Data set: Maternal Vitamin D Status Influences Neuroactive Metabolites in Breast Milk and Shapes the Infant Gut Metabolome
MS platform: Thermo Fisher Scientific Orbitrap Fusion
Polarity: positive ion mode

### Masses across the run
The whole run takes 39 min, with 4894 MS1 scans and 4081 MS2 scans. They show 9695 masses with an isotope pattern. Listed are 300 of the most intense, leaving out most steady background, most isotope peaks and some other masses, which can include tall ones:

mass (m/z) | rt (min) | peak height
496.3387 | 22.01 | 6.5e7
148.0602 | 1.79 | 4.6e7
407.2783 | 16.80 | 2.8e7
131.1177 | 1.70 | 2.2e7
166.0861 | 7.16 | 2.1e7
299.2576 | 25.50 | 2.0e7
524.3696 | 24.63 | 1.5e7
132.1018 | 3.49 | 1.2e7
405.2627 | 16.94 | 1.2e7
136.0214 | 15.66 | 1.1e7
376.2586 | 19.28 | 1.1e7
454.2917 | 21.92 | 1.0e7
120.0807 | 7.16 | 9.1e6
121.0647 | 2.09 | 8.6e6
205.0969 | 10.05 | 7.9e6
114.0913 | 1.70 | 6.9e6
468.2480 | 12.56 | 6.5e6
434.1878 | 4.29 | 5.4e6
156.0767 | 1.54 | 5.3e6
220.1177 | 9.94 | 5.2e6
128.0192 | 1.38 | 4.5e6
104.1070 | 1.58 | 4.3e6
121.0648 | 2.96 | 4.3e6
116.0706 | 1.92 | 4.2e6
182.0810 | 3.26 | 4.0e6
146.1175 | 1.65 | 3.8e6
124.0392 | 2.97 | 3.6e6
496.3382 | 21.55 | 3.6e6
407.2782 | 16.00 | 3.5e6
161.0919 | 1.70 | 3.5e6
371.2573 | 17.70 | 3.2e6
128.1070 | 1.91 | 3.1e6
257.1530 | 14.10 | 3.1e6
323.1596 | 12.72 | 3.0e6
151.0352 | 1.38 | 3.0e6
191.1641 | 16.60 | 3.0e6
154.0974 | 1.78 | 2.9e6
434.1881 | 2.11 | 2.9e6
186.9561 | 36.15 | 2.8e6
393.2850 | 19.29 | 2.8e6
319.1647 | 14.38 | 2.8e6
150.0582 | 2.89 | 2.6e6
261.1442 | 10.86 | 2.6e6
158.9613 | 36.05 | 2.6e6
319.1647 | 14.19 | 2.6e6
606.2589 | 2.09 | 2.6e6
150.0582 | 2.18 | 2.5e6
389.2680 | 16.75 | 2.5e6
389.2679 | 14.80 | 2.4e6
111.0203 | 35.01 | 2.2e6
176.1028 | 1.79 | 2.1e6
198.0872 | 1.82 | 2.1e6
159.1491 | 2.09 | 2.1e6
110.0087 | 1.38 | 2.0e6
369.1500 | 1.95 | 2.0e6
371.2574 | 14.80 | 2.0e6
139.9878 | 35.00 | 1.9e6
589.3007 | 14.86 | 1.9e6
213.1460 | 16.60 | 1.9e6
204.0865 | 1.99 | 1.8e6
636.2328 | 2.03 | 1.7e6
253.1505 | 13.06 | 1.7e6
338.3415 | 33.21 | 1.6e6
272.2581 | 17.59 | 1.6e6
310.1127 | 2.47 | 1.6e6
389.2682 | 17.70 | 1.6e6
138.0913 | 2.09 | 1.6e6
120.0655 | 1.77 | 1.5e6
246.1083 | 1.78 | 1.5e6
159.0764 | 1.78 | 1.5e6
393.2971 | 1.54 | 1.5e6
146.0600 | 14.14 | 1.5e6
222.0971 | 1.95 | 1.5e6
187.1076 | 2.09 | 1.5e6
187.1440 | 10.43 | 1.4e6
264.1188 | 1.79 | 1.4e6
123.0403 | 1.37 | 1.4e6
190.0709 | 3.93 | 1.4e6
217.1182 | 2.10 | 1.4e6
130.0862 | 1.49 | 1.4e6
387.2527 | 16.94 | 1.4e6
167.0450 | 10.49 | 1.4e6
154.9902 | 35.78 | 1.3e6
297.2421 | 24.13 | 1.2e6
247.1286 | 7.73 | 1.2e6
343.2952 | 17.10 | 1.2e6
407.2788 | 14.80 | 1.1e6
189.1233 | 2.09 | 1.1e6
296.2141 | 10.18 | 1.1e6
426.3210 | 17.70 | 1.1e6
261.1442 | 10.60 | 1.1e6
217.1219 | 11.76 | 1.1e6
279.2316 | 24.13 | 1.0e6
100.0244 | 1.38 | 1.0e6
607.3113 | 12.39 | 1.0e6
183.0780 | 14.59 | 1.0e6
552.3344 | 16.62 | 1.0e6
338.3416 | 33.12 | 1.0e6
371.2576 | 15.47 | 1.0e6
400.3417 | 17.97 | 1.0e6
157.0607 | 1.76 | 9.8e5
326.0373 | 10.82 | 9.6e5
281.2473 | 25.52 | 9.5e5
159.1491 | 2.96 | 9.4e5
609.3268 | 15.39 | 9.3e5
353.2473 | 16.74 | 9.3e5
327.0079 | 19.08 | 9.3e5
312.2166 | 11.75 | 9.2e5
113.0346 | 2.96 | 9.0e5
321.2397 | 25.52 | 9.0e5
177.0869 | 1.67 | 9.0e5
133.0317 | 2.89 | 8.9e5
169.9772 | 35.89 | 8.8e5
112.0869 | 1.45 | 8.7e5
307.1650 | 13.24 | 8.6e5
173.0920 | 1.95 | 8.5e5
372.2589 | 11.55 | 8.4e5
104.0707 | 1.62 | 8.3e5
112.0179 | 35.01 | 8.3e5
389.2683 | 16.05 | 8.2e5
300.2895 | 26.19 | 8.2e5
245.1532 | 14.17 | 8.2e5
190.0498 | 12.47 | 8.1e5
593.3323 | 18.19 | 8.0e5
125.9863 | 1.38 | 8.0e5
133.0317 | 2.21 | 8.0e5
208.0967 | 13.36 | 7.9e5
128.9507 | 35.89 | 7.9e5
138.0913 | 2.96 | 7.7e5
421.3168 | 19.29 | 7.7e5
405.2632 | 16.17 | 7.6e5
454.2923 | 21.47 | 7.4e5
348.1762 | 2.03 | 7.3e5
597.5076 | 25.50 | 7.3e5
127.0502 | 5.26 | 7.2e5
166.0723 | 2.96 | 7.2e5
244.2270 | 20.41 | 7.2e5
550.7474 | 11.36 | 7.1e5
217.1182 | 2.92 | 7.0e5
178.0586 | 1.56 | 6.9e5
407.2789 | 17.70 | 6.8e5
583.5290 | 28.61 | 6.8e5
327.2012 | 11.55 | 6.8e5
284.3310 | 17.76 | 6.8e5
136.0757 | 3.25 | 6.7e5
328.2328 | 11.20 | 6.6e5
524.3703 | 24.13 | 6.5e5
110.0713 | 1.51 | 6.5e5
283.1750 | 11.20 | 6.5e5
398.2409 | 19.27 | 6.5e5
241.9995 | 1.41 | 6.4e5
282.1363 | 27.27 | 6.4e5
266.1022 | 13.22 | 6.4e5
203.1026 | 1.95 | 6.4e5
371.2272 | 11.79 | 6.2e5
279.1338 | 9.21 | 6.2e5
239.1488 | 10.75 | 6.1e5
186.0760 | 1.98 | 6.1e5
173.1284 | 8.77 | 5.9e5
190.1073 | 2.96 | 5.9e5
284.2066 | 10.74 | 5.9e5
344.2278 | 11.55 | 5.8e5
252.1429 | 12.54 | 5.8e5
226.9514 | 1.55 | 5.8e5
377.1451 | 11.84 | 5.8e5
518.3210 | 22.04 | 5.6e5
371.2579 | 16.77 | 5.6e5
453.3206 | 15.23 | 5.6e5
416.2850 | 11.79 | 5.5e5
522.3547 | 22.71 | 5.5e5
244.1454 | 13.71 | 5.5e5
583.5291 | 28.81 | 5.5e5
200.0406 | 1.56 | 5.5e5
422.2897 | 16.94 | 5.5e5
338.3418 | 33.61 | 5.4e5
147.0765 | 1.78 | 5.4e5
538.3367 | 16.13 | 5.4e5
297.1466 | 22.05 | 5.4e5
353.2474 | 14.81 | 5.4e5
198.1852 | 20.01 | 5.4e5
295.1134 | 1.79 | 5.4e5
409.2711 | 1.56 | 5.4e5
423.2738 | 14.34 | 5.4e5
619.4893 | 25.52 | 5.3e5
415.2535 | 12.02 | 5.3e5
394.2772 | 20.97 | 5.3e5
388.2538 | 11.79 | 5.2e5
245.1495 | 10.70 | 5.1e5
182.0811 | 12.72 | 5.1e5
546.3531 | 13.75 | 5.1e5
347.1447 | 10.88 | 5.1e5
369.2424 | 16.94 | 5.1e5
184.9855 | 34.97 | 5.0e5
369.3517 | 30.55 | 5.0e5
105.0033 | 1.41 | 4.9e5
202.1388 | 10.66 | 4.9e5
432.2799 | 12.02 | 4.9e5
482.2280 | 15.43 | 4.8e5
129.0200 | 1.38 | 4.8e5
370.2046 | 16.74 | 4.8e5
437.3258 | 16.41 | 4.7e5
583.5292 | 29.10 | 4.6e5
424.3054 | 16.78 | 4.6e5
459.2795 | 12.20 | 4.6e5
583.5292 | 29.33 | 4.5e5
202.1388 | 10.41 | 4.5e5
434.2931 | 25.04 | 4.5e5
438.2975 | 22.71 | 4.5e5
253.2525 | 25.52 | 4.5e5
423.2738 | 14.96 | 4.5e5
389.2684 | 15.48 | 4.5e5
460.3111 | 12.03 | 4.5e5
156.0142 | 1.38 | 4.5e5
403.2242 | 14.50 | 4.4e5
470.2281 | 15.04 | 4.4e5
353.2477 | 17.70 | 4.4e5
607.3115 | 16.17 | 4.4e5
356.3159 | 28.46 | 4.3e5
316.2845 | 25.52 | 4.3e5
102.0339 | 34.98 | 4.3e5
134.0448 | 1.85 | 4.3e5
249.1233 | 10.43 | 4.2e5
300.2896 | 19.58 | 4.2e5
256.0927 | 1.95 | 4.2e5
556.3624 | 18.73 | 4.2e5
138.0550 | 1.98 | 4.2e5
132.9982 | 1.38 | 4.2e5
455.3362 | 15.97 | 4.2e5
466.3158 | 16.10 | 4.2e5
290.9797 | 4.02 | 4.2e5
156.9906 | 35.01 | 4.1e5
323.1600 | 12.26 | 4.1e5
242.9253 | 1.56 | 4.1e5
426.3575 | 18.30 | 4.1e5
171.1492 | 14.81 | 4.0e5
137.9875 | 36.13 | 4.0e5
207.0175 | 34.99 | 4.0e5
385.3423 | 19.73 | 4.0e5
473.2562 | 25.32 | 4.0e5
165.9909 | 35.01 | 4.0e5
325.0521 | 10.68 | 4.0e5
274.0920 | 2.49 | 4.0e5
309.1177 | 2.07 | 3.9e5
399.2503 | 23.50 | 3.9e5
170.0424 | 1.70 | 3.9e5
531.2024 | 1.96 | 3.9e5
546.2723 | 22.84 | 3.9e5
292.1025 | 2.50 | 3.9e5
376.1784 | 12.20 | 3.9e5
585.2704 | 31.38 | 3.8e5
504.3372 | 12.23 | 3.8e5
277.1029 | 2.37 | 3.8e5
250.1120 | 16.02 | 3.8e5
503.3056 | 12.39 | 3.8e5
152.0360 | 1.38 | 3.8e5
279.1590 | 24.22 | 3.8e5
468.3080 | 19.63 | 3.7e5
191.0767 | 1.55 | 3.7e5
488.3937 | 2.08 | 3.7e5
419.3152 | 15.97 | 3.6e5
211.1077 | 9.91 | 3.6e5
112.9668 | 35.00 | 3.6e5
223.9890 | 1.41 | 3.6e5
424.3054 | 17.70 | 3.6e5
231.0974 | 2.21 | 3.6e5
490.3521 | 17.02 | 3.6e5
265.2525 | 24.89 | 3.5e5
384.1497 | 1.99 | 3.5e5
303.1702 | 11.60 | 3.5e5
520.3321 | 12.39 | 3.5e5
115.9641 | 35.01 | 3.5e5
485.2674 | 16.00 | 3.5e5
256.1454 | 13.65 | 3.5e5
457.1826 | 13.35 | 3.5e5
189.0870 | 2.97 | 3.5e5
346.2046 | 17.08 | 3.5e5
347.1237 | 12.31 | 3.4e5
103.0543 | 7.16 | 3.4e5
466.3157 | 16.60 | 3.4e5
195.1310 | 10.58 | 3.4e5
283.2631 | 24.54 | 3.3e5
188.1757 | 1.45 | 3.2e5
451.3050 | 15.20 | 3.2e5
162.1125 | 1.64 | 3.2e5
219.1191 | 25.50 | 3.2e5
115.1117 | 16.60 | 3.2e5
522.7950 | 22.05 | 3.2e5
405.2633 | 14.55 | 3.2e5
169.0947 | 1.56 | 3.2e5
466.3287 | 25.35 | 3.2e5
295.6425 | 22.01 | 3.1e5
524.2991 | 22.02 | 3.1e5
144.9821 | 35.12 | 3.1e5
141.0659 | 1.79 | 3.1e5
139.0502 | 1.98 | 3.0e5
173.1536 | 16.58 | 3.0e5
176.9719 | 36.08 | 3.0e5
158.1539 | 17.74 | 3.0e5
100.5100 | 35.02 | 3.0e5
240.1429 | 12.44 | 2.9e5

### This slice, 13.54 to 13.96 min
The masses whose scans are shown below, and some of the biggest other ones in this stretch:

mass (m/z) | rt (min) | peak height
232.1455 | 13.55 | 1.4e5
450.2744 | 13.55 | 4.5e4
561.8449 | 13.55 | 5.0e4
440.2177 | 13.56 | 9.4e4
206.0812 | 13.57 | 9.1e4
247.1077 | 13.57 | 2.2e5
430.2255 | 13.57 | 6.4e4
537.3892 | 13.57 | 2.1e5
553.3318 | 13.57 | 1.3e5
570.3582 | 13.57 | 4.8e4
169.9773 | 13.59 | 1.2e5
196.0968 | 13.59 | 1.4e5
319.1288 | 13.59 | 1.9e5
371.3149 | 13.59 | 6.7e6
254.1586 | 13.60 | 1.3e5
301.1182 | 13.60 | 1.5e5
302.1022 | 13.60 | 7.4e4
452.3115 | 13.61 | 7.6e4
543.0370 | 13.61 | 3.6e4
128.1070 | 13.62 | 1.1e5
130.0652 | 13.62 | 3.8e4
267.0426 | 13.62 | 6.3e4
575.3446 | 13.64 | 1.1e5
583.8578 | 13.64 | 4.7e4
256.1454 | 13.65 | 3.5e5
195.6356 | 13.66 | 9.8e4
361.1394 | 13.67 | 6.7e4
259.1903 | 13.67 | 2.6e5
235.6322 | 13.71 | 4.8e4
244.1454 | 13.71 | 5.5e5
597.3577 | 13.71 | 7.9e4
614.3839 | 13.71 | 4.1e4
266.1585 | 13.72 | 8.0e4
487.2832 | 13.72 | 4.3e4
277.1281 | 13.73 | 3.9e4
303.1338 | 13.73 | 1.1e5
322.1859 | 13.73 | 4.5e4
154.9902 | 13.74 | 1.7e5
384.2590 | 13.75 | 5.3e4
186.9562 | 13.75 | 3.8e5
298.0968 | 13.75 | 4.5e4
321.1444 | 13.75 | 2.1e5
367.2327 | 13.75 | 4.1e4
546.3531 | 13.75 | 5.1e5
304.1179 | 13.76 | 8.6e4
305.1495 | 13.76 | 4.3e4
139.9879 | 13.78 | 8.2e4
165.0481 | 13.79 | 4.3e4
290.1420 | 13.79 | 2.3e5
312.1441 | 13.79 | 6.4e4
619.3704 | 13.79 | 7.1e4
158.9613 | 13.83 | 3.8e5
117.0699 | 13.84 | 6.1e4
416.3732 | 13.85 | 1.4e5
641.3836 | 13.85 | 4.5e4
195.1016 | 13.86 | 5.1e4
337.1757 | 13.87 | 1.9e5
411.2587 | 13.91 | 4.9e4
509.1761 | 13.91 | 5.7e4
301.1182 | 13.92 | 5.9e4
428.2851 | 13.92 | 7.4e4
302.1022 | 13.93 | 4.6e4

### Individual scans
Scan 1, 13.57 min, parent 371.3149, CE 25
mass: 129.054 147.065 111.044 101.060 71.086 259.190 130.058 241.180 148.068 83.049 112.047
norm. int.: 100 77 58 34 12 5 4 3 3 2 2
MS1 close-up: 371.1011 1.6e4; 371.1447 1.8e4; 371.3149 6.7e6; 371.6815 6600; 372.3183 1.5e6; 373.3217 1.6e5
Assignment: [M+H]+, C22H42O4, CCCCC(CC)COC(=O)CCCCC(=O)OCC(CC)CCCC, Di(2-ethylhexyl) adipate [level 2] A positional isomer or stereoisomer could give the same spectrum.
Assigned peaks:
71.086 = C5H11+
83.049 = C5H7O+
101.060 = C5H9O2+
111.044 = C6H7O2+
129.054 = C6H9O3+
147.065 = C6H11O4+
241.180 = C14H25O3+ loss of C8H18O
259.190 = C14H27O4+ loss of C8H16

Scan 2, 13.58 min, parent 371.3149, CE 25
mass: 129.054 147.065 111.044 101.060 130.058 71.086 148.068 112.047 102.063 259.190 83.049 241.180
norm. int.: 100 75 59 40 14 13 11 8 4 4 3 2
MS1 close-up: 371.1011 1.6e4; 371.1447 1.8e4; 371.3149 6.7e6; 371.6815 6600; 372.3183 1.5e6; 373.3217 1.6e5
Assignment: [M+H]+, C22H42O4, CCCCC(CC)COC(=O)CCCCC(=O)OCC(CC)CCCC, Di(2-ethylhexyl) adipate [level 2].
Assigned peaks:
71.086 = C5H11+
83.049 = C5H7O+
101.060 = C5H9O2+
111.044 = C6H7O2+
129.054 = C6H9O3+
147.065 = C6H11O4+
241.180 = C14H25O3+ loss of C8H18O
259.190 = C14H27O4+ loss of C8H16

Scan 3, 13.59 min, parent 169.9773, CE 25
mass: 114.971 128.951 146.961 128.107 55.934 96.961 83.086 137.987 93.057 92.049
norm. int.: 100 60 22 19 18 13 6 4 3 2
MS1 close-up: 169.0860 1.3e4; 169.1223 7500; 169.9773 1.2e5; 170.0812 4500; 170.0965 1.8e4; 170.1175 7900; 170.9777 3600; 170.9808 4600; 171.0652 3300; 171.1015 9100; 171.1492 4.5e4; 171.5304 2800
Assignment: Likely inorganic or metal-containing ion.

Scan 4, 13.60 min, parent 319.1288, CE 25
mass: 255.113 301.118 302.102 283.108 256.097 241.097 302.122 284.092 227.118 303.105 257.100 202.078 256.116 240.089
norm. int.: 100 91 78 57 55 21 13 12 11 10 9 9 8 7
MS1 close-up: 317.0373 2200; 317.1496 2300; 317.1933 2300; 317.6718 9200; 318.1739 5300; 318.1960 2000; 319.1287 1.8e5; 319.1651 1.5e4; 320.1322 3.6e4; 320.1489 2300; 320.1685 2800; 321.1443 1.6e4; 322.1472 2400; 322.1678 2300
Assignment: Ion C16H19N2O5+, likely [M+H]+ of C16H18N2O5; structure open.
Assigned peaks:
227.118 = C14H15N2O+ loss of C2H4O4
241.097 = C14H13N2O2+ loss of C2H6O3
255.113 = C15H15N2O2+ loss of CH2O2 + H2O
256.097 = C15H14NO3+ loss of CH5NO2
283.108 = C16H15N2O3+ loss of 2 H2O
284.092 = C16H14NO4+ loss of H2O + NH3
301.118 = C16H17N2O4+ loss of H2O
302.102 = C16H16NO5+ loss of NH3
Possible structures for C16H18N2O5 [M+H]+ (probability):
C=CC1=C(C)C(=O)NC1=CC1(O)NC(=O)C(CCC(=O)O)=C1C, p=0.16
C=CC1=C(C)C(=O)NC1(O)C=C1NC(=O)C(CCC(=O)O)=C1C, p=0.15
C=CC1=C(C)C(O)(C=C2NC(=O)C(CCC(=O)O)=C2C)NC1=O, p=0.12
C=CC1=C(C)C(=CC2(O)NC(=O)C(CCC(=O)O)=C2C)NC1=O, p=0.12
other, p=0.45

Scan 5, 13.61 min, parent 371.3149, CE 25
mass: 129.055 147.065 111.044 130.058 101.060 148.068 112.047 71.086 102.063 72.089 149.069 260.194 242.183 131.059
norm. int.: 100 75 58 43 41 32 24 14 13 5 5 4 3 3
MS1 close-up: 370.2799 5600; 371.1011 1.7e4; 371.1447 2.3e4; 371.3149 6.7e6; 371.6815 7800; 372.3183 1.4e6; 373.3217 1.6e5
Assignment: Tentative: Di(2-ethylhexyl) adipate (C22H42O4, [M+H]+), CCCCC(CC)COC(=O)CCCCC(=O)OCC(CC)CCCC, or a close isomer.
Assigned peaks:
71.086 = C5H11+
101.060 = C5H9O2+
111.044 = C6H7O2+
129.055 = C6H9O3+
147.065 = C6H11O4+

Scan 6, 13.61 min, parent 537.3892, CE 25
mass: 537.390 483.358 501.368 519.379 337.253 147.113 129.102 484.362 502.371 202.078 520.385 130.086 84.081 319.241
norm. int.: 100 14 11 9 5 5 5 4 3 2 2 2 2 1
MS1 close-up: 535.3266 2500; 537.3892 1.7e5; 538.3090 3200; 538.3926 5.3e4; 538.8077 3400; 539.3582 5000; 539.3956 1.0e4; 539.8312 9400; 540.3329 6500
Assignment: C30H52N2O6, [M+H]+: Lys-CA or an isomer (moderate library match). CC(CCC(=O)NC(CCCCN)C(=O)O)C1CCC2C3C(O)CC4CC(O)CCC4(C)C3CC(O)C12C The isomer Lys-bMCA (CC(CCC(=O)NC(CCCCN)C(=O)O)C1CCC2C3C(O)C(O)C4CC(O)CCC4(C)C3CCC12C) fits about as well.
Assigned peaks:
84.081 = C5H10N+
129.102 = C6H13N2O+
130.086 = C6H12NO2+
147.113 = C6H15N2O2+
483.358 = C30H47N2O3+ loss of 3 H2O
501.368 = C30H49N2O4+ loss of 2 H2O
519.379 = C30H51N2O5+ loss of H2O
537.390 = C30H53N2O6+ precursor

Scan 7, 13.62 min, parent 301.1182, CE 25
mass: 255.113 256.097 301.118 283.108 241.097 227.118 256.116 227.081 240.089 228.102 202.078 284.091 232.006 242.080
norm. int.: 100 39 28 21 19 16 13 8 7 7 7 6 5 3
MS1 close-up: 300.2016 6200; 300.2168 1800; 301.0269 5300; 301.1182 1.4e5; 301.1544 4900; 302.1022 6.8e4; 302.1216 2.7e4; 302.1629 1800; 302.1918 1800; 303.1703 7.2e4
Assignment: Elutes with scan 4, and together they fit one molecule, C16H18N2O5, as [M+H]+ there and [M+H-H2O]+ here. The ion is then C16H17N2O4+.
Assigned peaks:
227.081 = C13H11N2O2+ loss of C3H6O2
227.118 = C14H15N2O+ loss of C2H2O3
228.102 = C14H14NO2+ loss of C2H3NO2
241.097 = C14H13N2O2+ loss of C2H4O2
255.113 = C15H15N2O2+ loss of CH2O2
256.097 = C15H14NO3+ loss of CH3NO
283.108 = C16H15N2O3+ loss of H2O
284.091 = C16H14NO4+ loss of NH3
301.118 = C16H17N2O4+ precursor

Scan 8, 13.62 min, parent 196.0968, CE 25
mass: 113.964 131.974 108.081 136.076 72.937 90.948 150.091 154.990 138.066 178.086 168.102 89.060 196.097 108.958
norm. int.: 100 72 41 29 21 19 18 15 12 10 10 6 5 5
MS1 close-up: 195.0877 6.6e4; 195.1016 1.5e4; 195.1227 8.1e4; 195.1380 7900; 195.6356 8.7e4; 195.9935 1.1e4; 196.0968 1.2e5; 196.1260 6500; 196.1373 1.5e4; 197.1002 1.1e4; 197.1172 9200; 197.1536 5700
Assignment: Tentative composition C10H14NO3+. The call may need more than this one scan. Some main peaks are unassigned, so the spectrum may be mixed. The spectrum may be mixed.

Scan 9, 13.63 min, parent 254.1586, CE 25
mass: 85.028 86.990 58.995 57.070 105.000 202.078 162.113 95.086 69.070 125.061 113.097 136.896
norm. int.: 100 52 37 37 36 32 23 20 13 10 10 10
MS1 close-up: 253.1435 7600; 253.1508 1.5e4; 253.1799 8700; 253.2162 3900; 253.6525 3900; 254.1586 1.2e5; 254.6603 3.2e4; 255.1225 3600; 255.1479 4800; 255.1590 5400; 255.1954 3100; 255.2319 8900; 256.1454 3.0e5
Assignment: By mass alone: 162.113 C7H16NO3+, 95.086 C7H11+, 69.070 C5H9+, 57.070 C4H9+.

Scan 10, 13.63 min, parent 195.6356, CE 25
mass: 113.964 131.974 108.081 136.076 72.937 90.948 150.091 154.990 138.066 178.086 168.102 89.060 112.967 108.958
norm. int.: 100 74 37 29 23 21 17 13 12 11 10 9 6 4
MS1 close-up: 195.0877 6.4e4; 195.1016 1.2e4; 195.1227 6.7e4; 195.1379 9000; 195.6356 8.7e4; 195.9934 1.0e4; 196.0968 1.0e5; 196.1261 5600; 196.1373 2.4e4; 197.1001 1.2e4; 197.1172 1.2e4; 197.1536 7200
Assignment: No confident match or formula. The spectrum may be mixed.

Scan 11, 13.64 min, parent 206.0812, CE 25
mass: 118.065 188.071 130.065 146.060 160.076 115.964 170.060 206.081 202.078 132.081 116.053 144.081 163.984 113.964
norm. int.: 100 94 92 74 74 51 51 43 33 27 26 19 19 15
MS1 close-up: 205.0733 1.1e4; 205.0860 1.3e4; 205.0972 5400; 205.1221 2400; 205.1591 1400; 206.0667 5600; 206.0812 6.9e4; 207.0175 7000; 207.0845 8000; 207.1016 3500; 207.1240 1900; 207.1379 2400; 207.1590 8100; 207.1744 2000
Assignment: C11H11NO3, seen as [M+H]+. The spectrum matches Indolelactic acid, O=C(O)C(O)Cc1c[nH]c2ccccc12 (MSI level 2). Isomers are not excluded.
Assigned peaks:
118.065 = C8H8N+ loss of C3H4O3
130.065 = C9H8N+ indolylmethyl (quinolinium)
132.081 = C9H10N+ loss of C2H2O3
144.081 = C10H10N+ loss of CH2O3
146.060 = C9H8NO+ loss of C2H4O2
160.076 = C10H10NO+ loss of CH2O2
170.060 = C11H8NO+ loss of 2 H2O
188.071 = C11H10NO2+ loss of H2O
206.081 = C11H12NO3+ precursor

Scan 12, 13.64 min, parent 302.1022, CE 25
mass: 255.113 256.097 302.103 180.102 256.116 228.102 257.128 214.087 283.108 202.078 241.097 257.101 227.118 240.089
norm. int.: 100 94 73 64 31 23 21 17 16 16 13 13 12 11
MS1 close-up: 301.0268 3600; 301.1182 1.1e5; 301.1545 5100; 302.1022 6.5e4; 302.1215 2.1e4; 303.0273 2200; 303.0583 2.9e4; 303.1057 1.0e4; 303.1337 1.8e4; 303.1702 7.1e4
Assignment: Comes out with scan 4, and together they fit one molecule, C16H18N2O5, as [M+H]+ there and [M+H-NH3]+ here. The ion is then C16H16NO5+.

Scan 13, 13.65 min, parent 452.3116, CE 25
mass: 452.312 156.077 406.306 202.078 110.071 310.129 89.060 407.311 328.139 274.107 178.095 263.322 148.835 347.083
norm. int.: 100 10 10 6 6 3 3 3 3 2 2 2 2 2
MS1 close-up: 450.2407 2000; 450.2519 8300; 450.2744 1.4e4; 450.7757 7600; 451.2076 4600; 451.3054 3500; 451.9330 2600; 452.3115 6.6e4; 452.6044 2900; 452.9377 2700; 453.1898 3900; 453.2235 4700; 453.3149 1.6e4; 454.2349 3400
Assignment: Ion C24H42N3O5+, likely [M+H]+ of C24H41N3O5; structure open.
Assigned peaks:
110.071 = C5H8N3+
156.077 = C6H10N3O2+
406.306 = C23H40N3O3+ loss of CH2O2
452.312 = C24H42N3O5+ precursor
Possible structures for C24H41N3O5 [M+H]+ (probability):
O=C(O)CCCCCCCCCCCCCCCCC(=O)NC(Cc1cnc[nH]1)C(=O)O (in silico), p=0.15
other, p=0.85

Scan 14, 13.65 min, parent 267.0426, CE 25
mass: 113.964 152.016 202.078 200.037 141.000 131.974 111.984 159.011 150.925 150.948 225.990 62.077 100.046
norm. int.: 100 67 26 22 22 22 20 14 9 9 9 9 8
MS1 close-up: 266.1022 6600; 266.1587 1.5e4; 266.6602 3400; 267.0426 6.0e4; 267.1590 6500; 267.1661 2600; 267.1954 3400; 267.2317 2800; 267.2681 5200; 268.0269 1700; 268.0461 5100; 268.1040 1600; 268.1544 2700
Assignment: Likely inorganic or metal-containing ion.

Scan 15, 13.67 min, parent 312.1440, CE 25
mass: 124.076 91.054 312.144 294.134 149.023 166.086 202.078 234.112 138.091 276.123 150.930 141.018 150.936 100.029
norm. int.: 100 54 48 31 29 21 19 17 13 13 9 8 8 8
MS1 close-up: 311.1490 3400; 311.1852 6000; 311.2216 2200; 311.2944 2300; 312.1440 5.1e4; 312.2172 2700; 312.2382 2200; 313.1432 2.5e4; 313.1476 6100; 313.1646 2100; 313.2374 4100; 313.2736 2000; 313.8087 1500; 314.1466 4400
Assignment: Tentative composition C15H22NO6+.
Assigned peaks:
91.054 = C7H7+
124.076 = C7H10NO+ loss of C8H12O5
138.091 = C8H12NO+ loss of C7H10O5
141.018 = C6H5O4+ loss of C9H17NO2
149.023 = C8H5O3+ loss of C7H17NO3
166.086 = C9H12NO2+ loss of C6H10O4
234.112 = C13H16NO3+ loss of C2H6O3
276.123 = C15H18NO4+ loss of 2 H2O
294.134 = C15H20NO5+ loss of H2O
312.144 = C15H22NO6+ precursor

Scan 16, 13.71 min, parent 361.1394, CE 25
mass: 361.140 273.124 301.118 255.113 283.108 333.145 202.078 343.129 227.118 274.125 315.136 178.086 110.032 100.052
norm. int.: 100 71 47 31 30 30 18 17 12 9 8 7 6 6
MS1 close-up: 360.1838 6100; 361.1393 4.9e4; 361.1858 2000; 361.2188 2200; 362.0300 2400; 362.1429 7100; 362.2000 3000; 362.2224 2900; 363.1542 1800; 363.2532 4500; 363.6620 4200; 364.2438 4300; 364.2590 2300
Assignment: Ion C18H21N2O6+, likely [M+H]+ of C18H20N2O6; structure open.
Assigned peaks:
178.086 = C10H12NO2+ loss of C8H9NO4
227.118 = C14H15N2O+ loss of C4H6O5
255.113 = C15H15N2O2+ loss of C3H6O4
273.124 = C15H17N2O3+ loss of C3H4O3
283.108 = C16H15N2O3+ loss of C2H6O3
301.118 = C16H17N2O4+ loss of C2H4O2
333.145 = C17H21N2O5+ loss of CO
343.129 = C18H19N2O5+ loss of H2O
361.140 = C18H21N2O6+ precursor
Possible structures for C18H20N2O6 [M+H]+ (probability):
CC1=C(CCC(=O)O)C(=Cc2[nH]c(C=O)c(C)c2CCC(=O)O)NC1=O (in silico), p=0.09
Cc1c(-c2[nH]c(C=O)c(CCC(=O)O)c2C)[nH]c(C=O)c1CCC(=O)O (in silico), p=0.03
Cc1c(C=O)[nH]c(-c2[nH]c(C=O)c(C)c2CCC(=O)O)c1CCC(=O)O (in silico), p=0.03
other, p=0.85

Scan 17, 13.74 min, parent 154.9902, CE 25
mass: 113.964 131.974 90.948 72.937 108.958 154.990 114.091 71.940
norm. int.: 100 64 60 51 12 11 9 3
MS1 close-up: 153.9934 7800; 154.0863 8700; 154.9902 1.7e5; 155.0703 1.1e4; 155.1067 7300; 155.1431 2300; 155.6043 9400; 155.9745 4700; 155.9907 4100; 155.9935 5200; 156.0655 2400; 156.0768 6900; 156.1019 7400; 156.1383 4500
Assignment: Likely inorganic or metal-containing ion.

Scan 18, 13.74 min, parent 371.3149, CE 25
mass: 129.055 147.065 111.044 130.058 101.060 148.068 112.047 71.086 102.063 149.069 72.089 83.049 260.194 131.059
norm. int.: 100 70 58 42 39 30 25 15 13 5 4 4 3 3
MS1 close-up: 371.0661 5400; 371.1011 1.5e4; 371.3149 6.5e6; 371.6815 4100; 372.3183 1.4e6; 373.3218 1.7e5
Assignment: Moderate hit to Di(2-ethylhexyl) adipate, CCCCC(CC)COC(=O)CCCCC(=O)OCC(CC)CCCC; C22H42O4 as [M+H]+. The formula is firmer than the structure.
Assigned peaks:
71.086 = C5H11+
83.049 = C5H7O+
101.060 = C5H9O2+
111.044 = C6H7O2+
129.055 = C6H9O3+
147.065 = C6H11O4+

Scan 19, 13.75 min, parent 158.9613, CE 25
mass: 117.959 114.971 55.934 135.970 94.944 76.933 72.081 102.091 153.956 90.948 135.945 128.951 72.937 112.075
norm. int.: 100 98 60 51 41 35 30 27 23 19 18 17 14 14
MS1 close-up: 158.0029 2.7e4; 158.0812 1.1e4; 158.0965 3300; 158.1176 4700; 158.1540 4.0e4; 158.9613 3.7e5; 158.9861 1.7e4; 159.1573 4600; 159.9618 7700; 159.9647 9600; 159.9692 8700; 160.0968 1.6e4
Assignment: Likely salt cluster ion.

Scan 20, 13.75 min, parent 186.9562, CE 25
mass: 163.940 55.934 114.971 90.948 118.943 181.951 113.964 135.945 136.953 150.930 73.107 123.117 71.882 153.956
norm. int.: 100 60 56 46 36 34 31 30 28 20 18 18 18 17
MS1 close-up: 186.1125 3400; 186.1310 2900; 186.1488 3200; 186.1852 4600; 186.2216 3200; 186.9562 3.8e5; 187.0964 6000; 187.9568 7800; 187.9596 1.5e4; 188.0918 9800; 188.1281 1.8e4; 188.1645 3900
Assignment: Likely inorganic or metal-containing ion.

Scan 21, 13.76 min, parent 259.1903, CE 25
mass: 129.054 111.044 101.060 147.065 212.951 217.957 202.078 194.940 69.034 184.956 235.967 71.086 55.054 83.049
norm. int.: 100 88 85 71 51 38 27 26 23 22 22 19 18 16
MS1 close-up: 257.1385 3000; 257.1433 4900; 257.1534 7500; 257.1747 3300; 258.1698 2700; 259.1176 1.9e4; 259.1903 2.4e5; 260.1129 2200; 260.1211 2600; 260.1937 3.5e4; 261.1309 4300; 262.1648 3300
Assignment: Likely Mono(2-ethylhexyl) adipate, CCCCC(CC)COC(=O)CCCCC(=O)O or a close isomer (C14H26O4, [M+H]+). Class: Fatty Acyls.
Assigned peaks:
55.054 = C4H7+
69.034 = C4H5O+ loss of C10H22O3
71.086 = C5H11+ loss of C9H16O4
83.049 = C5H7O+ loss of C9H20O3
101.060 = C5H9O2+ loss of C9H18O2
111.044 = C6H7O2+
129.054 = C6H9O3+ loss of C8H18O
147.065 = C6H11O4+ loss of C8H16
Possible structures for C14H26O4 [M+H]+ (probability):
Mono(2-ethylhexyl) adipate, CCCCC(CC)COC(=O)CCCCC(=O)O, p=0.19
Diisobutyl adipate, CC(C)COC(=O)CCCCC(=O)OCC(C)C, p=0.04
other, p=0.77

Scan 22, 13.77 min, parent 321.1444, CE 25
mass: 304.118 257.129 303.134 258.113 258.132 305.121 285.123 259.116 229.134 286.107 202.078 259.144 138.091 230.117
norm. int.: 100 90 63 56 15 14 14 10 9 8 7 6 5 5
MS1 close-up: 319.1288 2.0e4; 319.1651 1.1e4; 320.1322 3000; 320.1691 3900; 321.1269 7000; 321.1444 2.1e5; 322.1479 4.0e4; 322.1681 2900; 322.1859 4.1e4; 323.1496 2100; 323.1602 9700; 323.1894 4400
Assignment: Composition C16H21N2O5+; not identified further.
Assigned peaks:
138.091 = C8H12NO+ loss of C8H9NO4
229.134 = C14H17N2O+ loss of C2H4O4
230.117 = C14H16NO2+ loss of C2H5NO3
257.129 = C15H17N2O2+ loss of CH2O2 + H2O
258.113 = C15H16NO3+ loss of CH5NO2
259.144 = C15H19N2O2+ loss of CH2O3
285.123 = C16H17N2O3+ loss of 2 H2O
286.107 = C16H16NO4+ loss of H2O + NH3
303.134 = C16H19N2O4+ loss of H2O
304.118 = C16H18NO5+ loss of NH3

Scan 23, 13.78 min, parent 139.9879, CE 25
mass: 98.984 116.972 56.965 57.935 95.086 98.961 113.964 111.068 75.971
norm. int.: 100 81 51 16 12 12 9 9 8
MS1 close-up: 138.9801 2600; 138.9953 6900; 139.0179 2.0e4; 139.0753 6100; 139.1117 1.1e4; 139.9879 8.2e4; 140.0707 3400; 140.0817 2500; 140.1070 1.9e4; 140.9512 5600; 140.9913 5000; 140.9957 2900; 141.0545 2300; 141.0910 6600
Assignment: Likely inorganic or metal-containing ion.

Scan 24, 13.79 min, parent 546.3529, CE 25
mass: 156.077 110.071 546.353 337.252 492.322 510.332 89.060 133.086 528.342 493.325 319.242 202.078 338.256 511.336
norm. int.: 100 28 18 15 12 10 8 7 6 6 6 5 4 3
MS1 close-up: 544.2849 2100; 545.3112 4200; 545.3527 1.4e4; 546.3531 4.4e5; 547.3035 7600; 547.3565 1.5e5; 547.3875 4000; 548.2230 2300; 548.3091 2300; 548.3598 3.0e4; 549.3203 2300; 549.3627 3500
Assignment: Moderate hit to His-CA, CC(CCC(=O)NC(Cc1c[nH]cn1)C(=O)O)C1CCC2C3C(O)CC4CC(O)CCC4(C)C3CC(O)C12C; C30H47N3O6 as [M+H]+. The formula is firmer than the structure. The isomer His-bMCA (CC(CCC(=O)NC(Cc1c[nH]cn1)C(=O)O)C1CCC2C3C(O)C(O)C4CC(O)CCC4(C)C3CCC12C) fits about as well.
Assigned peaks:
110.071 = C5H8N3+
156.077 = C6H10N3O2+
319.242 = C24H31+
337.252 = C24H33O+
492.322 = C30H42N3O3+ loss of 3 H2O
510.332 = C30H44N3O4+ loss of 2 H2O
528.342 = C30H46N3O5+ loss of H2O
546.353 = C30H48N3O6+ precursor

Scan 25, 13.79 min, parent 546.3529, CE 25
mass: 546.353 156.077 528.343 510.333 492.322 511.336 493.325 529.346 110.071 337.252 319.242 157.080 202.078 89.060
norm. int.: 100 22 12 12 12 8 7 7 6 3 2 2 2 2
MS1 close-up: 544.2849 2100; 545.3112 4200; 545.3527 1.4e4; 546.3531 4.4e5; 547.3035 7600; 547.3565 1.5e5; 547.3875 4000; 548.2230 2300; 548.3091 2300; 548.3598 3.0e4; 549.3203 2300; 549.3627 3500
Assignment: [M+H]+, C30H47N3O6, CC(CCC(=O)NC(Cc1c[nH]cn1)C(=O)O)C1CCC2C3C(O)CC4CC(O)CCC4(C)C3CC(O)C12C, His-CA [level 2] A positional isomer or stereoisomer could give the same spectrum.
Assigned peaks:
110.071 = C5H8N3+ histidine immonium
156.077 = C6H10N3O2+
319.242 = C24H31+
337.252 = C24H33O+
492.322 = C30H42N3O3+ loss of 3 H2O
493.325 = C27H45N2O6+ loss of C3H3N
510.333 = C30H44N3O4+ loss of 2 H2O
528.343 = C30H46N3O5+ loss of H2O
546.353 = C30H48N3O6+ precursor

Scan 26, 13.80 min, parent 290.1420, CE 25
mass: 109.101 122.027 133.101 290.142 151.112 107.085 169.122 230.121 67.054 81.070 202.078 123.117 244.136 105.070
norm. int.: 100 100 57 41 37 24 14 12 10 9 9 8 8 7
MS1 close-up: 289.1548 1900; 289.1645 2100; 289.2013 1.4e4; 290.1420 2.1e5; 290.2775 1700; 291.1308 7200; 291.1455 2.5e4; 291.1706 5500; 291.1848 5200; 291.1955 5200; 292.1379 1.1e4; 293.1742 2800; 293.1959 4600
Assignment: Ion C13H24NO4S+, likely [M+H]+ of C13H23NO4S; structure open. Class: Carboxylic acids and derivatives.
Assigned peaks:
67.054 = C5H7+
81.070 = C6H9+
105.070 = C8H9+
107.085 = C8H11+ loss of C5H13NO4S
109.101 = C8H13+ loss of C5H11NO4S
122.027 = C3H8NO2S+ loss of C10H16O2
123.117 = C9H15+ loss of C4H9NO4S
133.101 = C10H13+
151.112 = C10H15O+ loss of C3H9NO3S
169.122 = C10H17O2+ loss of C3H7NO2S
230.121 = C11H20NO2S+ loss of C2H4O2
244.136 = C12H22NO2S+ loss of CH2O2
290.142 = C13H24NO4S+ precursor

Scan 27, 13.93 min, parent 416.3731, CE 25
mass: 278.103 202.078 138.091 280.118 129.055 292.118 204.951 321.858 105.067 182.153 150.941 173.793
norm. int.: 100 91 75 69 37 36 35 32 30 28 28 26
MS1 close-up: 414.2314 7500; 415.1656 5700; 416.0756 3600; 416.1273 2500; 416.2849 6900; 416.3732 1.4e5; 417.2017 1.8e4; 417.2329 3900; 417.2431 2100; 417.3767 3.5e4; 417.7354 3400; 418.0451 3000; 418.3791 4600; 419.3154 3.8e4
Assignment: Tentative composition C24H50NO4+. This scan alone may not settle the call. Some main peaks are unassigned, so the spectrum may be mixed.

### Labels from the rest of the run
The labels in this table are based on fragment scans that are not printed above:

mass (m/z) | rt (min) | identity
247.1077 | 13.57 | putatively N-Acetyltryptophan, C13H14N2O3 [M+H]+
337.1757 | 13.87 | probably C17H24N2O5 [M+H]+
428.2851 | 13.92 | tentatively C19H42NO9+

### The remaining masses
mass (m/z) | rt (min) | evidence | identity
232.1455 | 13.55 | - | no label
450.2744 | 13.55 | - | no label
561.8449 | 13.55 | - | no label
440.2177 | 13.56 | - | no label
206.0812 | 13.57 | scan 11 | putatively Indolelactic acid, C11H11NO3 [M+H]+
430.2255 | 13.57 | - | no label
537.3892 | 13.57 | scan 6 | tentatively Lys-CA or an isomer, C30H52N2O6 [M+H]+
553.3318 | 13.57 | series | probably a PEG-type polymer or detergent, in a series with steps of C2H4O
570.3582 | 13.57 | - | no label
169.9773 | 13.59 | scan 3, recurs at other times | probably an inorganic or metal-containing ion (perhaps background, or a peak's tail)
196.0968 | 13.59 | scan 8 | tentatively C10H14NO3+ (the spectrum may be mixed)
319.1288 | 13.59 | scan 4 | probably C16H18N2O5 [M+H]+
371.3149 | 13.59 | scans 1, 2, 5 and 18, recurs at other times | putatively Di(2-ethylhexyl) adipate, C22H42O4 [M+H]+, usually a lab contaminant (perhaps background, or a peak's tail)
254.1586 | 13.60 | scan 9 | no label
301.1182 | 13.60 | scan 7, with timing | probably [M+H-H2O]+ of the molecule that gives 319.1288 (C16H18N2O5)
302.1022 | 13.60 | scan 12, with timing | probably [M+H-NH3]+ of the molecule that gives 319.1288 (C16H18N2O5)
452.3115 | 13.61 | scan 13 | probably C24H41N3O5 [M+H]+
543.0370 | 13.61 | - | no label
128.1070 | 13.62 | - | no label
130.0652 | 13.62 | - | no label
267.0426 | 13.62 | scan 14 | probably an inorganic or metal-containing ion
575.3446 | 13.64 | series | probably a PEG-type polymer or detergent, in a series with steps of C2H4O
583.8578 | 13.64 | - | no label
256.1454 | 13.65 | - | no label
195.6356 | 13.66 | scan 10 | no label
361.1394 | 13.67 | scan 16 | probably C18H20N2O6 [M+H]+
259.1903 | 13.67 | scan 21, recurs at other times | likely Mono(2-ethylhexyl) adipate or an isomer, C14H26O4 [M+H]+, usually a lab contaminant (perhaps background, or a peak's tail)
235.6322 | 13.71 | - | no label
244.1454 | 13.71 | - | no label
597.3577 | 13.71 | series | probably a PEG-type polymer or detergent, in a series with steps of C2H4O
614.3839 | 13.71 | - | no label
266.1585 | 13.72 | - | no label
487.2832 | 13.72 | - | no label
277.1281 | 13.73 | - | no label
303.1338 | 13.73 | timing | probably [M+H-H2O]+ of the molecule that gives 321.1444 (C16H20N2O5)
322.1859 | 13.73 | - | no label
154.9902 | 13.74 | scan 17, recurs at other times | probably an inorganic or metal-containing ion (perhaps background, or a peak's tail)
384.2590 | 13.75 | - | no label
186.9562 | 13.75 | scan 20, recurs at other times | probably an inorganic or metal-containing ion (perhaps background, or a peak's tail)
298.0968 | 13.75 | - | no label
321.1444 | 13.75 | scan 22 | C16H21N2O5+, which with 303.1338 and 304.1179 fits [M+H]+ of C16H20N2O5
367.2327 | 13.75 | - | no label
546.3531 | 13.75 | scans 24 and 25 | putatively His-CA, C30H47N3O6 [M+H]+
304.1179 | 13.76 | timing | probably [M+H-NH3]+ of the molecule that gives 321.1444 (C16H20N2O5)
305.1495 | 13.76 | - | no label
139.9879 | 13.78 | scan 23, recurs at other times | probably an inorganic or metal-containing ion (perhaps background, or a peak's tail)
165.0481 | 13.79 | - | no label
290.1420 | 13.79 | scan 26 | probably C13H23NO4S [M+H]+
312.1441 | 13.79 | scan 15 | tentatively C15H22NO6+
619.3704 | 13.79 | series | probably a PEG-type polymer or detergent, in a series with steps of C2H4O
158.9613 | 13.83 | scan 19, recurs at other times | probably a salt cluster ion (perhaps background, or a peak's tail)
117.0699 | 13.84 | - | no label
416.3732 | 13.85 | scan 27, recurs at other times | tentatively C24H50NO4+ (the spectrum may be mixed) (perhaps background, or a peak's tail)
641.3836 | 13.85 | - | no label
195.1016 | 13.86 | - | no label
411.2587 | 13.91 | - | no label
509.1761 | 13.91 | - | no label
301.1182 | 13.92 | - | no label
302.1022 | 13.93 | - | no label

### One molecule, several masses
- At 13.59 min, 3 masses probably come from one molecule, C16H18N2O5: 319.1288 [M+H]+, 301.1182 [M+H-H2O]+ and 302.1022 [M+H-NH3]+.
- At 13.75 min, 3 masses probably come from one molecule, C16H20N2O5: 321.1444 [M+H]+, 303.1338 [M+H-H2O]+ and 304.1179 [M+H-NH3]+.